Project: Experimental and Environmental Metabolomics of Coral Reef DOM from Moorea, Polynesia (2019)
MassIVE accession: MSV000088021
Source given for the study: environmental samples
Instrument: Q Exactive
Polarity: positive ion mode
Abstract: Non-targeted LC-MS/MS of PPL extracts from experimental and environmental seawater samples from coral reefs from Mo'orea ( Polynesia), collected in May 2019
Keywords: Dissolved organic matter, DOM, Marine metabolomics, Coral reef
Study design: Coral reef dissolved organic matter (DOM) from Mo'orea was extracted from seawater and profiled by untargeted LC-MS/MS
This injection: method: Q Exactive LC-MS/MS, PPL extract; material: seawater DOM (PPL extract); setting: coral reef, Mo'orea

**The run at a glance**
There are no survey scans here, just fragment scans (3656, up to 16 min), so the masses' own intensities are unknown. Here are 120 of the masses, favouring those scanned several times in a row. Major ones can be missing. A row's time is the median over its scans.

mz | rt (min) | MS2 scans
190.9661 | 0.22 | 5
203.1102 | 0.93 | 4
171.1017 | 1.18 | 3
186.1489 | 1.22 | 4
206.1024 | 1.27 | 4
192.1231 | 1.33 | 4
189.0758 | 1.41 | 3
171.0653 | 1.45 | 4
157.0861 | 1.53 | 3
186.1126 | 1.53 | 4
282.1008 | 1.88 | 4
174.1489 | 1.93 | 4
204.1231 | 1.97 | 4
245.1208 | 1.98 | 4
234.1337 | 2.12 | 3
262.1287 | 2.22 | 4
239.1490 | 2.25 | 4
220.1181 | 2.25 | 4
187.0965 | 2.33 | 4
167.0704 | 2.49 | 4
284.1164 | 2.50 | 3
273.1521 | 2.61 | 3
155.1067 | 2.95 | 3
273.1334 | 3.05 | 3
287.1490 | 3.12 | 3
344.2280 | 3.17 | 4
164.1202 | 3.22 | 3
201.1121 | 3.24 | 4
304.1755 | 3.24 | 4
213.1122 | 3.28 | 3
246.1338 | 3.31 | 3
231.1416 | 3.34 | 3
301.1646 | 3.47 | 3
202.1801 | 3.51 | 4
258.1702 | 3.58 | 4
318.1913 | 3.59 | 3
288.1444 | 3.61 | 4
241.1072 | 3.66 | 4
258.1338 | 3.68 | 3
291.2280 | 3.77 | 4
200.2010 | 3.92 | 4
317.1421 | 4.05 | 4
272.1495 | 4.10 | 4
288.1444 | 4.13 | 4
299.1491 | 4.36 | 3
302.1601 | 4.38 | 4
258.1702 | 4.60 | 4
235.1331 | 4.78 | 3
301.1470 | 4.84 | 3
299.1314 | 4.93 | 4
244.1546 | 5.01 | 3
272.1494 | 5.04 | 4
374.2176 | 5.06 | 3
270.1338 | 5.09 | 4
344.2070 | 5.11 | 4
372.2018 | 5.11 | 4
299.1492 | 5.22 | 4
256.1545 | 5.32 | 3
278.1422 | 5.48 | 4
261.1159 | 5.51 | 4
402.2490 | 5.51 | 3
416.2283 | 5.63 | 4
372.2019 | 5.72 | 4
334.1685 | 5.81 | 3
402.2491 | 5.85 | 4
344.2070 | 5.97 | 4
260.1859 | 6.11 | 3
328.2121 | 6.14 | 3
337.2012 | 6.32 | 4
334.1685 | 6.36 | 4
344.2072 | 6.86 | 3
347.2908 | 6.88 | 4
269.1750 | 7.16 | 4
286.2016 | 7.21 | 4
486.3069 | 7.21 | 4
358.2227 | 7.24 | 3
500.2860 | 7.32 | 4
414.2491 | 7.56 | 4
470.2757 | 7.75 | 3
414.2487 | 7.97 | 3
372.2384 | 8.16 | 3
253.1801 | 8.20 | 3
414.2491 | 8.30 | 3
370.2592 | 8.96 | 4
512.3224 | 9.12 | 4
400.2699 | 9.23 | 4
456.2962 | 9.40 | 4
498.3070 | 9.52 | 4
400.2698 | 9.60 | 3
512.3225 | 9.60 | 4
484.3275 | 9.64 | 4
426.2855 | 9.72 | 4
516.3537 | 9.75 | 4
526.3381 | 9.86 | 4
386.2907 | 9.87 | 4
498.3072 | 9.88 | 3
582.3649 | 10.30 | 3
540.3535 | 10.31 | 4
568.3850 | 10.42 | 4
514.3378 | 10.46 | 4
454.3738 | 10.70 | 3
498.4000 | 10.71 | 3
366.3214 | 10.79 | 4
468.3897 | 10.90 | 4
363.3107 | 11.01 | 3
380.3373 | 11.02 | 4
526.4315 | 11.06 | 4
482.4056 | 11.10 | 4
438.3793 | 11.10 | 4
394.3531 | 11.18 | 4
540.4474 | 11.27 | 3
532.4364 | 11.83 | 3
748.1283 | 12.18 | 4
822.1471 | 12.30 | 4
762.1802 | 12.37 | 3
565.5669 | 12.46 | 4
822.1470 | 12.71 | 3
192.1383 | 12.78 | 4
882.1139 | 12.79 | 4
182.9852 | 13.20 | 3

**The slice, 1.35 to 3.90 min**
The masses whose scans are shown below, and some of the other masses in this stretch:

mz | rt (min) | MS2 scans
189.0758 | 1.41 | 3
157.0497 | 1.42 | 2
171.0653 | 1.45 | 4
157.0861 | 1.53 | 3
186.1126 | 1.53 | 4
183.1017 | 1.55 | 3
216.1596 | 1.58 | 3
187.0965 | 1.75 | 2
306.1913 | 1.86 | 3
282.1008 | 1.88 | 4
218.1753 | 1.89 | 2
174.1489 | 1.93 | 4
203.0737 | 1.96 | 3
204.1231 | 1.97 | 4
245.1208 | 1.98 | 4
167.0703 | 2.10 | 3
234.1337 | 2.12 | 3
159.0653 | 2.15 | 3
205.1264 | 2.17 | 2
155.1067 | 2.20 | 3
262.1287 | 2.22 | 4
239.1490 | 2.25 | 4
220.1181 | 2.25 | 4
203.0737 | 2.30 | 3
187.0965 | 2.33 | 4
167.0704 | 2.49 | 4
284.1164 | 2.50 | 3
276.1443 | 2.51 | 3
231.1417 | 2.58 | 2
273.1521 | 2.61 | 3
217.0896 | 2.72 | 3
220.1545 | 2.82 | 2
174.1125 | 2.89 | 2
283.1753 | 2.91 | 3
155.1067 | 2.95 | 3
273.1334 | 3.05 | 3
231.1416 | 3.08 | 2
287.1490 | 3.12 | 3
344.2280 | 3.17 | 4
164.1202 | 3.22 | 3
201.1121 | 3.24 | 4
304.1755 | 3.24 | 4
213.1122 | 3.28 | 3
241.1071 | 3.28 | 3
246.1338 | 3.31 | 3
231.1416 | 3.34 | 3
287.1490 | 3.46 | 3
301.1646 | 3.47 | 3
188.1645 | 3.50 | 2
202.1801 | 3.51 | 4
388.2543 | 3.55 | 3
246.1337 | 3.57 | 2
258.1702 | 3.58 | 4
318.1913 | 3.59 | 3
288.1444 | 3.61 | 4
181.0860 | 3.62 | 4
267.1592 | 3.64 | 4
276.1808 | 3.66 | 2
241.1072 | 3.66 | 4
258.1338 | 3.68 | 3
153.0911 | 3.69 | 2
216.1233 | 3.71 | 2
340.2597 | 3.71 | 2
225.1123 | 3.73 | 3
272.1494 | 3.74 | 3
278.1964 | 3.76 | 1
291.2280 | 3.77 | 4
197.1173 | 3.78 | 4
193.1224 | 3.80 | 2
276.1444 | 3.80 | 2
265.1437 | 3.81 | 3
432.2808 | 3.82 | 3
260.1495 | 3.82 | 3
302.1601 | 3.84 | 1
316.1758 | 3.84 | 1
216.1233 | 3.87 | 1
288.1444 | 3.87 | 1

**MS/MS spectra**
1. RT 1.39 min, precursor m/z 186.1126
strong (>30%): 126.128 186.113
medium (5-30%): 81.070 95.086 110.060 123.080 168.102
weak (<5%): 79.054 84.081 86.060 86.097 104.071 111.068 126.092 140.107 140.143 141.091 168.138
Ion formula C9H16NO3+; adduct and structure open.
Peaks: 186.113: C9H16NO3+ (precursor); 168.102: C9H14NO2+ loss of H2O; 110.060: C6H8NO+ loss of C3H8O2; 95.086: C7H11+ loss of C2H5NO3; 86.097: C5H12N+; 81.070: C6H9+

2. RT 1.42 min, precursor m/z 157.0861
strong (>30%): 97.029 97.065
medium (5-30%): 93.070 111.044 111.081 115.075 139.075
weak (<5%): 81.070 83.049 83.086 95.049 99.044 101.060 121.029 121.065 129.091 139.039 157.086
Ion formula C8H13O3+; adduct and structure open.
Peaks: 157.086: C8H13O3+ (precursor); 115.075: C6H11O2+ loss of C2H2O; 111.081: C7H11O+ loss of CH2O2; 111.044: C6H7O2+ loss of C2H6O; 97.065: C6H9O+ loss of C2H4O2; 97.029: C5H5O2+ loss of C3H8O; 93.070: C7H9+ loss of CH2O2 + H2O; 83.049: C5H7O+ loss of C3H6O2

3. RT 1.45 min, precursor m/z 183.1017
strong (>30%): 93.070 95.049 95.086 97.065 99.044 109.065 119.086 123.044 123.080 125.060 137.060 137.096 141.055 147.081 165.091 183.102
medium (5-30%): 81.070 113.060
Ion formula C10H15O3+; adduct and structure open.
Peaks: 183.102: C10H15O3+ (precursor); 147.081: C10H11O+ loss of 2 H2O; 141.055: C7H9O3+ loss of C3H6; 137.060: C8H9O2+ loss of C2H6O; 123.044: C7H7O2+ loss of C3H8O; 119.086: C9H11+ loss of CH2O2 + H2O; 113.060: C6H9O2+ loss of C4H6O; 109.065: C7H9O+ loss of C3H6O2; 99.044: C5H7O2+ loss of C5H8O; 97.065: C6H9O+ loss of C4H6O2; 95.086: C7H11+ loss of C3H4O3; 95.049: C6H7O+ loss of C4H8O2; 93.070: C7H9+ loss of C3H6O3; 81.070: C6H9+

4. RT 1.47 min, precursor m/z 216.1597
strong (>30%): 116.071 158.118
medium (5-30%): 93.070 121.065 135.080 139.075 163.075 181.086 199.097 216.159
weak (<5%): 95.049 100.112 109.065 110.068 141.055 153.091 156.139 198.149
Ion C11H22NO3+, likely [M+H]+ of C11H21NO3; structure open.
Peaks: 216.159: C11H22NO3+ (precursor); 158.118: C8H16NO2+ loss of C3H6O; 156.139: C9H18NO+ loss of C2H4O2; 116.071: C5H10NO2+; 93.070: C7H9+
Possible structures for C11H21NO3 [M+H]+ (probability): CC(=O)CC(C)NC(CC(C)C)C(=O)O: 18%; CCC(C)C(NC(C)CC(C)=O)C(=O)O: 4%; not listed: 78%

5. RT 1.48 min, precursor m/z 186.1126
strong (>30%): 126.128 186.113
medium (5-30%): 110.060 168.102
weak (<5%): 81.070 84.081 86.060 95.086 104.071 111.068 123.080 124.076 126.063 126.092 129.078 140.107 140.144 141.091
Ion formula C9H16NO3+; adduct and structure open.
Peaks: 186.113: C9H16NO3+ (precursor); 168.102: C9H14NO2+ loss of H2O; 110.060: C6H8NO+ loss of C3H8O2; 104.071: C4H10NO2+ loss of C5H6O; 86.060: C4H8NO+; 81.070: C6H9+

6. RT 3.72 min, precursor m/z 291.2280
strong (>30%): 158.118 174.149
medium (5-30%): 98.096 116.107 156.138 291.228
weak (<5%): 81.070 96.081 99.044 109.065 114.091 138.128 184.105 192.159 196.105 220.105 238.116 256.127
Ion C14H31N2O4+, likely [M+H]+ of C14H30N2O4; structure open. Class: Carboxylic acids and derivatives.
Peaks: 291.228: C14H31N2O4+ (precursor); 174.149: C9H20NO2+; 158.118: C8H16NO2+; 156.138: C9H18NO+; 116.107: C6H14NO+; 114.091: C6H12NO+; 98.096: C6H12N+

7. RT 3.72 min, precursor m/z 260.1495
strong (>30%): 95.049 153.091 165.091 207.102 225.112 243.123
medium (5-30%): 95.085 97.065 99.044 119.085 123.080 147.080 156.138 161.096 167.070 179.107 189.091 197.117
Ion formula C12H22NO5+; adduct and structure open.
Peaks: 243.123: C12H19O5+ loss of NH3; 225.112: C12H17O4+ loss of H2O + NH3; 207.102: C12H15O3+ loss of 2 H2O + NH3; 197.117: C11H17O3+ loss of CH5NO2; 189.091: C12H13O2+; 179.107: C11H15O2+; 167.070: C9H11O3+; 161.096: C11H13O+; 156.138: C9H18NO+; 147.080: C10H11O+; 119.085: C9H11+; 99.044: C5H7O2+; 97.065: C6H9O+; 95.085: C7H11+; 95.049: C6H7O+

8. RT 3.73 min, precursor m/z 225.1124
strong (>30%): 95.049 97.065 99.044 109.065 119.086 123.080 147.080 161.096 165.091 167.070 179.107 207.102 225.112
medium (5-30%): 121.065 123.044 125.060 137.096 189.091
Ion formula C12H17O4+; adduct and structure open.
Peaks: 225.112: C12H17O4+ (precursor); 207.102: C12H15O3+ loss of H2O; 189.091: C12H13O2+ loss of 2 H2O; 179.107: C11H15O2+ loss of CH2O2; 167.070: C9H11O3+ loss of C3H6O; 161.096: C11H13O+ loss of CH2O2 + H2O; 147.080: C10H11O+ loss of C2H6O3; 123.044: C7H7O2+; 119.086: C9H11+; 109.065: C7H9O+; 99.044: C5H7O2+; 97.065: C6H9O+; 95.049: C6H7O+

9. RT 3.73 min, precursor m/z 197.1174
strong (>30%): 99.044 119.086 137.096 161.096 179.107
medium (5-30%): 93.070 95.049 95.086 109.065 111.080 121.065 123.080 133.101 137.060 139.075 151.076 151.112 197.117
Ion formula C11H17O3+; adduct and structure open.
Peaks: 197.117: C11H17O3+ (precursor); 179.107: C11H15O2+ loss of H2O; 161.096: C11H13O+ loss of 2 H2O; 151.076: C9H11O2+ loss of C2H6O; 137.060: C8H9O2+ loss of C3H8O; 119.086: C9H11+ loss of C2H6O3; 111.080: C7H11O+ loss of C4H6O2; 109.065: C7H9O+ loss of C4H8O2; 99.044: C5H7O2+ loss of C6H10O; 95.086: C7H11+; 95.049: C6H7O+; 93.070: C7H9+

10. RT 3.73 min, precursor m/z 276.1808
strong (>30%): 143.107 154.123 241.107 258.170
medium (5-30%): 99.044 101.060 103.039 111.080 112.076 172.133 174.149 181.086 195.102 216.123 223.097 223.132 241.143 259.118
Ion formula probably C13H26NO5+.
Peaks: 258.170: C13H24NO4+ loss of H2O; 241.143: C13H21O4+ loss of H2O + NH3; 223.132: C13H19O3+ loss of 2 H2O + NH3; 216.123: C10H18NO4+ loss of C3H8O; 195.102: C11H15O3+; 181.086: C10H13O3+; 174.149: C9H20NO2+; 172.133: C9H18NO2+; 154.123: C9H16NO+; 143.107: C8H15O2+; 112.076: C6H10NO+; 111.080: C7H11O+; 103.039: C4H7O3+; 101.060: C5H9O2+; 99.044: C5H7O2+

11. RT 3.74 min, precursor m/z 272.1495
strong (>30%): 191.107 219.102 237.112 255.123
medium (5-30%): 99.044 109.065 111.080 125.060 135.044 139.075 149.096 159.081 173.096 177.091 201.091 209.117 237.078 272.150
Ion C13H22NO5+, likely [M+NH4]+ of C13H18O5; structure open.
Peaks: 272.150: C13H22NO5+ (precursor); 255.123: C13H19O5+ loss of NH3; 237.112: C13H17O4+ loss of H2O + NH3; 219.102: C13H15O3+ loss of 2 H2O + NH3; 209.117: C12H17O3+ loss of CH5NO2; 201.091: C13H13O2+; 191.107: C12H15O2+; 177.091: C11H13O2+; 173.096: C12H13O+; 159.081: C11H11O+; 135.044: C8H7O2+; 111.080: C7H11O+; 109.065: C7H9O+; 99.044: C5H7O2+

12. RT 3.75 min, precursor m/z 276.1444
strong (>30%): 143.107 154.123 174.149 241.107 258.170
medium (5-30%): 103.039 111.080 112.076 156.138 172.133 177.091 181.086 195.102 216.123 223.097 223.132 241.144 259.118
Ion formula C12H22NO6+; adduct and structure open.
Peaks: 259.118: C12H19O6+ loss of NH3; 241.107: C12H17O5+ loss of H2O + NH3; 223.097: C12H15O4+ loss of 2 H2O + NH3; 216.123: C10H18NO4+ loss of C2H4O2; 195.102: C11H15O3+; 181.086: C10H13O3+; 177.091: C11H13O2+; 174.149: C9H20NO2+; 172.133: C9H18NO2+; 156.138: C9H18NO+; 154.123: C9H16NO+; 143.107: C8H15O2+; 111.080: C7H11O+; 103.039: C4H7O3+

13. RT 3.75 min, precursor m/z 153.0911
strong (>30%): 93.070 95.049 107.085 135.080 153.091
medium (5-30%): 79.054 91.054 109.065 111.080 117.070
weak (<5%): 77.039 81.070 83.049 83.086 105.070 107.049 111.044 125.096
Ion formula C9H13O2+; adduct and structure open.
Peaks: 117.070: C9H9+ loss of 2 H2O; 111.080: C7H11O+ loss of C2H2O; 109.065: C7H9O+ loss of C2H4O; 107.085: C8H11+ loss of CH2O2; 95.049: C6H7O+ loss of C3H6O; 93.070: C7H9+ loss of C2H4O2; 91.054: C7H7+ loss of C2H6O2; 79.054: C6H7+ loss of C3H6O2

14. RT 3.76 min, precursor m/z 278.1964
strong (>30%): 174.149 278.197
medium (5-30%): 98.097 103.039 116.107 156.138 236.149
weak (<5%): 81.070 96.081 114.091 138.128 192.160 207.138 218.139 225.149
Ion formula C13H28NO5+; adduct and structure open. Class: Carboxylic acids and derivatives.
Peaks: 278.197: C13H28NO5+ (precursor); 236.149: C10H22NO5+ loss of C3H6; 174.149: C9H20NO2+; 156.138: C9H18NO+; 116.107: C6H14NO+; 103.039: C4H7O3+; 98.097: C6H12N+

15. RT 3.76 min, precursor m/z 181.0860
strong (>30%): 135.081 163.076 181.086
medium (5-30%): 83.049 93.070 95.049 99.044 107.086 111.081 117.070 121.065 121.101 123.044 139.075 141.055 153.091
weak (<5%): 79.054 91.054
Ion formula C10H13O3+; adduct and structure open.
Peaks: 181.086: C10H13O3+ (precursor); 163.076: C10H11O2+ loss of H2O; 141.055: C7H9O3+ loss of C3H4; 123.044: C7H7O2+ loss of C3H6O; 117.070: C9H9+ loss of CH2O2 + H2O; 111.081: C7H11O+ loss of C3H2O2; 107.086: C8H11+ loss of C2H2O3; 99.044: C5H7O2+ loss of C5H6O; 95.049: C6H7O+ loss of C4H6O2; 93.070: C7H9+ loss of C3H4O3; 91.054: C7H7+ loss of C3H6O3; 83.049: C5H7O+ loss of C5H6O2; 79.054: C6H7+

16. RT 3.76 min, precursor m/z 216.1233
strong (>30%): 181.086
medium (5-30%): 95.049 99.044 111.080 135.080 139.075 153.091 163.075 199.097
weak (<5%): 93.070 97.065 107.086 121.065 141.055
Ion formula C10H18NO4+; adduct and structure open.
Peaks: 199.097: C10H15O4+ loss of NH3; 181.086: C10H13O3+ loss of H2O + NH3; 163.075: C10H11O2+ loss of 2 H2O + NH3; 111.080: C7H11O+; 99.044: C5H7O2+; 95.049: C6H7O+

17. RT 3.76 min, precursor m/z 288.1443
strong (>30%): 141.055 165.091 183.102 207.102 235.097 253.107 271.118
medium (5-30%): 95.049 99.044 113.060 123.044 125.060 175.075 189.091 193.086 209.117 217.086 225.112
Ion C13H22NO6+, likely [M+NH4]+ of C13H18O6; structure open.
Peaks: 271.118: C13H19O6+ loss of NH3; 253.107: C13H17O5+ loss of H2O + NH3; 235.097: C13H15O4+ loss of 2 H2O + NH3; 225.112: C12H17O4+ loss of CH5NO2; 217.086: C13H13O3+; 209.117: C12H17O3+ loss of CH5NO3; 207.102: C12H15O3+; 193.086: C11H13O3+; 189.091: C12H13O2+; 183.102: C10H15O3+; 175.075: C11H11O2+; 141.055: C7H9O3+; 123.044: C7H7O2+; 113.060: C6H9O2+; 99.044: C5H7O2+; 95.049: C6H7O+

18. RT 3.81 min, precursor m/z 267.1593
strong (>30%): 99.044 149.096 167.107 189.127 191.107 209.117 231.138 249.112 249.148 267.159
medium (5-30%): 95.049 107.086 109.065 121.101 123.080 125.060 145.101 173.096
Ion formula C15H23O4+; adduct and structure open.
Peaks: 267.159: C15H23O4+ (precursor); 249.148: C15H21O3+ loss of H2O; 231.138: C15H19O2+ loss of 2 H2O; 209.117: C12H17O3+ loss of C3H6O; 191.107: C12H15O2+ loss of C3H8O2; 189.127: C13H17O+ loss of C2H6O3; 173.096: C12H13O+; 109.065: C7H9O+; 107.086: C8H11+; 99.044: C5H7O2+; 95.049: C6H7O+

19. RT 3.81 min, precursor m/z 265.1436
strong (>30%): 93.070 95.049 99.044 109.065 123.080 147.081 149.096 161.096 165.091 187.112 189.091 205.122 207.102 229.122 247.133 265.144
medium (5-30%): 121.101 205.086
Ion formula C15H21O4+; adduct and structure open.
Peaks: 265.144: C15H21O4+ (precursor); 247.133: C15H19O3+ loss of H2O; 229.122: C15H17O2+ loss of 2 H2O; 207.102: C12H15O3+ loss of C3H6O; 205.122: C13H17O2+ loss of C2H4O2; 205.086: C12H13O3+ loss of C3H8O; 189.091: C12H13O2+ loss of C3H8O2; 187.112: C13H15O+ loss of C2H6O3; 161.096: C11H13O+; 147.081: C10H11O+; 109.065: C7H9O+; 99.044: C5H7O2+; 95.049: C6H7O+; 93.070: C7H9+

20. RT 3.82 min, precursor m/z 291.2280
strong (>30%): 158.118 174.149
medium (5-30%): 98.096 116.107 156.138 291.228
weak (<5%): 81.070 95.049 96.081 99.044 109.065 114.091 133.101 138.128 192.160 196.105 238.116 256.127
Ion C14H31N2O4+, likely [M+H]+ of C14H30N2O4; structure open. Class: Carboxylic acids and derivatives.
Peaks: 291.228: C14H31N2O4+ (precursor); 174.149: C9H20NO2+; 158.118: C8H16NO2+; 156.138: C9H18NO+; 116.107: C6H14NO+; 114.091: C6H12NO+; 98.096: C6H12N+

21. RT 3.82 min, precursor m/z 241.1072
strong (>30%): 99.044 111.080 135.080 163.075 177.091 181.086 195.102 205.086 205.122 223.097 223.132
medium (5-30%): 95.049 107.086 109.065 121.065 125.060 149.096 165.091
Ion formula C12H17O5+; adduct and structure open.
Peaks: 223.097: C12H15O4+ loss of H2O; 205.086: C12H13O3+ loss of 2 H2O; 195.102: C11H15O3+ loss of CH2O2; 181.086: C10H13O3+ loss of C2H4O2; 177.091: C11H13O2+ loss of CH2O2 + H2O; 163.075: C10H11O2+ loss of C2H6O3; 111.080: C7H11O+; 109.065: C7H9O+; 107.086: C8H11+; 99.044: C5H7O2+; 95.049: C6H7O+

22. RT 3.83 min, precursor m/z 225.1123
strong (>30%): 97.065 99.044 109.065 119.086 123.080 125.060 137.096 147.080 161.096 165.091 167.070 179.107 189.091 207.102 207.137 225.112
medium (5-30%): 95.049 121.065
Ion formula C12H17O4+; adduct and structure open.
Peaks: 225.112: C12H17O4+ (precursor); 207.102: C12H15O3+ loss of H2O; 189.091: C12H13O2+ loss of 2 H2O; 179.107: C11H15O2+ loss of CH2O2; 167.070: C9H11O3+ loss of C3H6O; 161.096: C11H13O+ loss of CH2O2 + H2O; 147.080: C10H11O+ loss of C2H6O3; 119.086: C9H11+; 109.065: C7H9O+; 99.044: C5H7O2+; 97.065: C6H9O+; 95.049: C6H7O+

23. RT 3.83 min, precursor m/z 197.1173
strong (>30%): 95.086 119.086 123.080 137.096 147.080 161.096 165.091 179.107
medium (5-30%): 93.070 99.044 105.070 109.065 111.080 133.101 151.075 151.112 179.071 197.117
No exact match. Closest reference: Methyl jasmonate, CCC=CCC1C(=O)CCC1CC(=O)OC ([M+H]+ 225.1485), shifted by -28.0313 (-C2H4). Ion C11H17O3+, neutral C11H16O3. The link is tentative.
Peaks: 197.117: C11H17O3+ (precursor); 179.107: C11H15O2+ loss of H2O; 161.096: C11H13O+ loss of 2 H2O; 151.075: C9H11O2+ loss of C2H6O; 147.080: C10H11O+; 119.086: C9H11+ loss of C2H6O3; 111.080: C7H11O+ loss of C4H6O2; 109.065: C7H9O+ loss of C4H8O2; 105.070: C8H9+ loss of C3H8O3; 95.086: C7H11+; 93.070: C7H9+

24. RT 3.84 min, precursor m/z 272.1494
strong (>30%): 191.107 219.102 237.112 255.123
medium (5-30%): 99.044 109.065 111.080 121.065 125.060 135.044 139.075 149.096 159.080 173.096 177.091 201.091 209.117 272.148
Ion C13H22NO5+, likely [M+NH4]+ of C13H18O5; structure open.
Peaks: 272.148: C13H22NO5+ (precursor); 255.123: C13H19O5+ loss of NH3; 237.112: C13H17O4+ loss of H2O + NH3; 219.102: C13H15O3+ loss of 2 H2O + NH3; 209.117: C12H17O3+ loss of CH5NO2; 201.091: C13H13O2+; 191.107: C12H15O2+; 177.091: C11H13O2+; 173.096: C12H13O+; 159.080: C11H11O+; 135.044: C8H7O2+; 111.080: C7H11O+; 109.065: C7H9O+; 99.044: C5H7O2+

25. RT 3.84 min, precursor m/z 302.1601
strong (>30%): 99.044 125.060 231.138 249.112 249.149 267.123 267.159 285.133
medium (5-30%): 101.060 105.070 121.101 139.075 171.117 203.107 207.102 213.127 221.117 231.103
Ion C14H24NO6+, likely [M+NH4]+ of C14H20O6; structure open.
Peaks: 285.133: C14H21O6+ loss of NH3; 267.123: C14H19O5+ loss of H2O + NH3; 249.112: C14H17O4+ loss of 2 H2O + NH3; 221.117: C13H17O3+; 207.102: C12H15O3+; 203.107: C13H15O2+; 171.117: C13H15+; 105.070: C8H9+; 101.060: C5H9O2+; 99.044: C5H7O2+

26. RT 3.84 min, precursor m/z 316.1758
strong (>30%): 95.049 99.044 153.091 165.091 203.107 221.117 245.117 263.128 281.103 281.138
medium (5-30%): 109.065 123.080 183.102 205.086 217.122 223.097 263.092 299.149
Ion C15H26NO6+, likely [M+NH4]+ of C15H22O6; structure open.
Peaks: 299.149: C15H23O6+ loss of NH3; 281.138: C15H21O5+ loss of H2O + NH3; 263.128: C15H19O4+ loss of 2 H2O + NH3; 245.117: C15H17O3+; 223.097: C12H15O4+; 221.117: C13H17O3+; 217.122: C14H17O2+; 205.086: C12H13O3+; 203.107: C13H15O2+; 183.102: C10H15O3+; 109.065: C7H9O+; 99.044: C5H7O2+; 95.049: C6H7O+

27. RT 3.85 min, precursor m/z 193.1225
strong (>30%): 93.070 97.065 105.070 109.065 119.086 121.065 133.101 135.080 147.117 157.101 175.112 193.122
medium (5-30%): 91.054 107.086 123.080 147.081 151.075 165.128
Ion formula C12H17O2+; adduct and structure open.
Peaks: 193.122: C12H17O2+ (precursor); 175.112: C12H15O+ loss of H2O; 165.128: C11H17O+ loss of CO; 157.101: C12H13+ loss of 2 H2O; 151.075: C9H11O2+ loss of C3H6; 147.117: C11H15+ loss of CH2O2; 147.081: C10H11O+ loss of C2H6O; 119.086: C9H11+ loss of C3H6O2; 109.065: C7H9O+ loss of C5H8O; 107.086: C8H11+ loss of C4H6O2; 105.070: C8H9+ loss of C4H8O2; 97.065: C6H9O+ loss of C6H8O; 93.070: C7H9+; 91.054: C7H7+

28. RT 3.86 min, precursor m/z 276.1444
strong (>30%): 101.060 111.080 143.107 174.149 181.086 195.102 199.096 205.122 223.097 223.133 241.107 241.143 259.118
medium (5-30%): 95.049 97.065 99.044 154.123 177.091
Ion formula C12H22NO6+; adduct and structure open.
Peaks: 259.118: C12H19O6+ loss of NH3; 241.107: C12H17O5+ loss of H2O + NH3; 223.097: C12H15O4+ loss of 2 H2O + NH3; 199.096: C10H15O4+ loss of C2H7NO2; 195.102: C11H15O3+; 181.086: C10H13O3+; 177.091: C11H13O2+; 174.149: C9H20NO2+; 154.123: C9H16NO+; 143.107: C8H15O2+; 111.080: C7H11O+; 101.060: C5H9O2+; 99.044: C5H7O2+; 97.065: C6H9O+; 95.049: C6H7O+

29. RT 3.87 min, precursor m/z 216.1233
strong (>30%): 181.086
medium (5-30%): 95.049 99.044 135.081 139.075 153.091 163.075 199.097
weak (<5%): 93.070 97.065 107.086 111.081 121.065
Ion formula C10H18NO4+; adduct and structure open.
Peaks: 199.097: C10H15O4+ loss of NH3; 181.086: C10H13O3+ loss of H2O + NH3; 163.075: C10H11O2+ loss of 2 H2O + NH3; 111.081: C7H11O+; 99.044: C5H7O2+; 95.049: C6H7O+

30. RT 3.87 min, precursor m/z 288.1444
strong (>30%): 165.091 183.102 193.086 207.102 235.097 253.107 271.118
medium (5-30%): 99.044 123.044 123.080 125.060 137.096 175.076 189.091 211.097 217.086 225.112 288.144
Ion C13H22NO6+, likely [M+NH4]+ of C13H18O6; structure open.
Peaks: 288.144: C13H22NO6+ (precursor); 271.118: C13H19O6+ loss of NH3; 253.107: C13H17O5+ loss of H2O + NH3; 235.097: C13H15O4+ loss of 2 H2O + NH3; 225.112: C12H17O4+ loss of CH5NO2; 217.086: C13H13O3+; 211.097: C11H15O4+ loss of C2H7NO2; 207.102: C12H15O3+; 193.086: C11H13O3+; 189.091: C12H13O2+; 183.102: C10H15O3+; 175.076: C11H11O2+; 123.044: C7H7O2+; 99.044: C5H7O2+

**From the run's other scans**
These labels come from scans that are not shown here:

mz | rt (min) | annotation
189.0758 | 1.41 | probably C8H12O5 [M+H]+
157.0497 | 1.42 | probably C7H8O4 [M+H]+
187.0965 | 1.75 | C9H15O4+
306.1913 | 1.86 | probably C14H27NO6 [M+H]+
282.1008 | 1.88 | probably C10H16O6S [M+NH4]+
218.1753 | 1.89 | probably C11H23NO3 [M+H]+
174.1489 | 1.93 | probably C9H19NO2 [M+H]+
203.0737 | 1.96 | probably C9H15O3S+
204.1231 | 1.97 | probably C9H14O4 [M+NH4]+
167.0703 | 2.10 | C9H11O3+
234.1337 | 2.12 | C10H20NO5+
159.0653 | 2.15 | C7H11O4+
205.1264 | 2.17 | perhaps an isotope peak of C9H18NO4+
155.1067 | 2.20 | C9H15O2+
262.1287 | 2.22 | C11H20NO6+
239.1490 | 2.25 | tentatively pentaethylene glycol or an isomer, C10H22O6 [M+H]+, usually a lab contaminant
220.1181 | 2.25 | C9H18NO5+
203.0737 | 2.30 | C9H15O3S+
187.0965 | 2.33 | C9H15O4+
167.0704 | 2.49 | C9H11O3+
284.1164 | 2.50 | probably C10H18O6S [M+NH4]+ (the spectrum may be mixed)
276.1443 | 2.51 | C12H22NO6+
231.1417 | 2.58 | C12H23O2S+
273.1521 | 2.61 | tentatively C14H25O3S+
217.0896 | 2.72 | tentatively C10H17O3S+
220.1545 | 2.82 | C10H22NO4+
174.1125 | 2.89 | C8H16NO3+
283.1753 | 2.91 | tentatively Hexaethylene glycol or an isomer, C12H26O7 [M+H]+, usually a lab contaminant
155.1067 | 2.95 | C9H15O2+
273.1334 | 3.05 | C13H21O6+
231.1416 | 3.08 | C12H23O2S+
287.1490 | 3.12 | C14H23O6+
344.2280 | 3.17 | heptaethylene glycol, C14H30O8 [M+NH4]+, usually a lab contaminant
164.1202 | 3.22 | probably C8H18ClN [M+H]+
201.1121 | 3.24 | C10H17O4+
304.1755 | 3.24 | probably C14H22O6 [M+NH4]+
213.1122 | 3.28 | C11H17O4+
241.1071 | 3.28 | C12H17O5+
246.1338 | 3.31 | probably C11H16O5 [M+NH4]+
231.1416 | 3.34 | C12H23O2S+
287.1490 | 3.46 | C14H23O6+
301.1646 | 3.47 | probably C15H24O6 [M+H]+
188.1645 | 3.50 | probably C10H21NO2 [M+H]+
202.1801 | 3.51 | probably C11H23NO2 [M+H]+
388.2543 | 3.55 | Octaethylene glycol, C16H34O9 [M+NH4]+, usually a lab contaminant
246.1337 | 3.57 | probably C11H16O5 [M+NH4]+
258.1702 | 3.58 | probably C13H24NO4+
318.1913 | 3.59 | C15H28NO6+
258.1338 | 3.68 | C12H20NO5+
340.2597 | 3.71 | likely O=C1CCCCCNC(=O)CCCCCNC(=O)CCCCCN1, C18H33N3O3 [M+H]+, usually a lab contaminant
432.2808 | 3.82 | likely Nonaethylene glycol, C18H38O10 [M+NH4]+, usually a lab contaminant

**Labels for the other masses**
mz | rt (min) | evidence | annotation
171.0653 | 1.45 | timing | probably [M+H-H2O]+ of the molecule that gives 189.0758 (C8H12O5)
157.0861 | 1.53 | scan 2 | C8H13O3+
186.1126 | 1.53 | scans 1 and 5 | C9H16NO3+
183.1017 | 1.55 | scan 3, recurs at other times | C10H15O3+ (perhaps background, or a peak's tail)
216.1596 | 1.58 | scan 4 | probably C11H21NO3 [M+H]+
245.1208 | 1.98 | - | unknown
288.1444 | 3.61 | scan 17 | probably C13H18O6 [M+NH4]+
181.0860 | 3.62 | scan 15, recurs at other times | C10H13O3+ (perhaps background, or a peak's tail)
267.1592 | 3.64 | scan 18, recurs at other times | C15H23O4+ (perhaps background, or a peak's tail)
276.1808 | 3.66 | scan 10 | tentatively C13H26NO5+
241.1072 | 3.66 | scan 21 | C12H17O5+
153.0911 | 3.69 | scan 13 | C9H13O2+
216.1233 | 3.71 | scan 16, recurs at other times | C10H18NO4+ (perhaps background, or a peak's tail)
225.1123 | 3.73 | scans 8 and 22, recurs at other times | C12H17O4+ (perhaps background, or a peak's tail)
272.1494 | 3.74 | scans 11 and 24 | probably C13H18O5 [M+NH4]+
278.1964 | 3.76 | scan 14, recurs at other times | C13H28NO5+ (perhaps background, or a peak's tail)
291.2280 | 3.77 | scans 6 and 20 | probably C14H30N2O4 [M+H]+
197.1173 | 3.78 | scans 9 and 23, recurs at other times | probably C11H16O3 [M+H]+ (perhaps background, or a peak's tail)
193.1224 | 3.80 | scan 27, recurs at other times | C12H17O2+ (perhaps background, or a peak's tail)
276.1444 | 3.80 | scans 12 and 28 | C12H22NO6+
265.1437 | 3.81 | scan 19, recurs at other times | C15H21O4+ (perhaps background, or a peak's tail)
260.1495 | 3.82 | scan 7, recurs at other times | C12H22NO5+ (perhaps background, or a peak's tail)
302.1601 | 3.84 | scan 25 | probably C14H20O6 [M+NH4]+
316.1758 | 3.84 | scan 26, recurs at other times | probably C15H22O6 [M+NH4]+ (perhaps background, or a peak's tail)
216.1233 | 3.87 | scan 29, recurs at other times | C10H18NO4+ (perhaps background, or a peak's tail)
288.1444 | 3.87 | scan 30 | probably C13H18O6 [M+NH4]+

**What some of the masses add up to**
- At 1.41 min, 2 masses probably come from one molecule, C8H12O5: 189.0758 [M+H]+ and 171.0653 [M+H-H2O]+.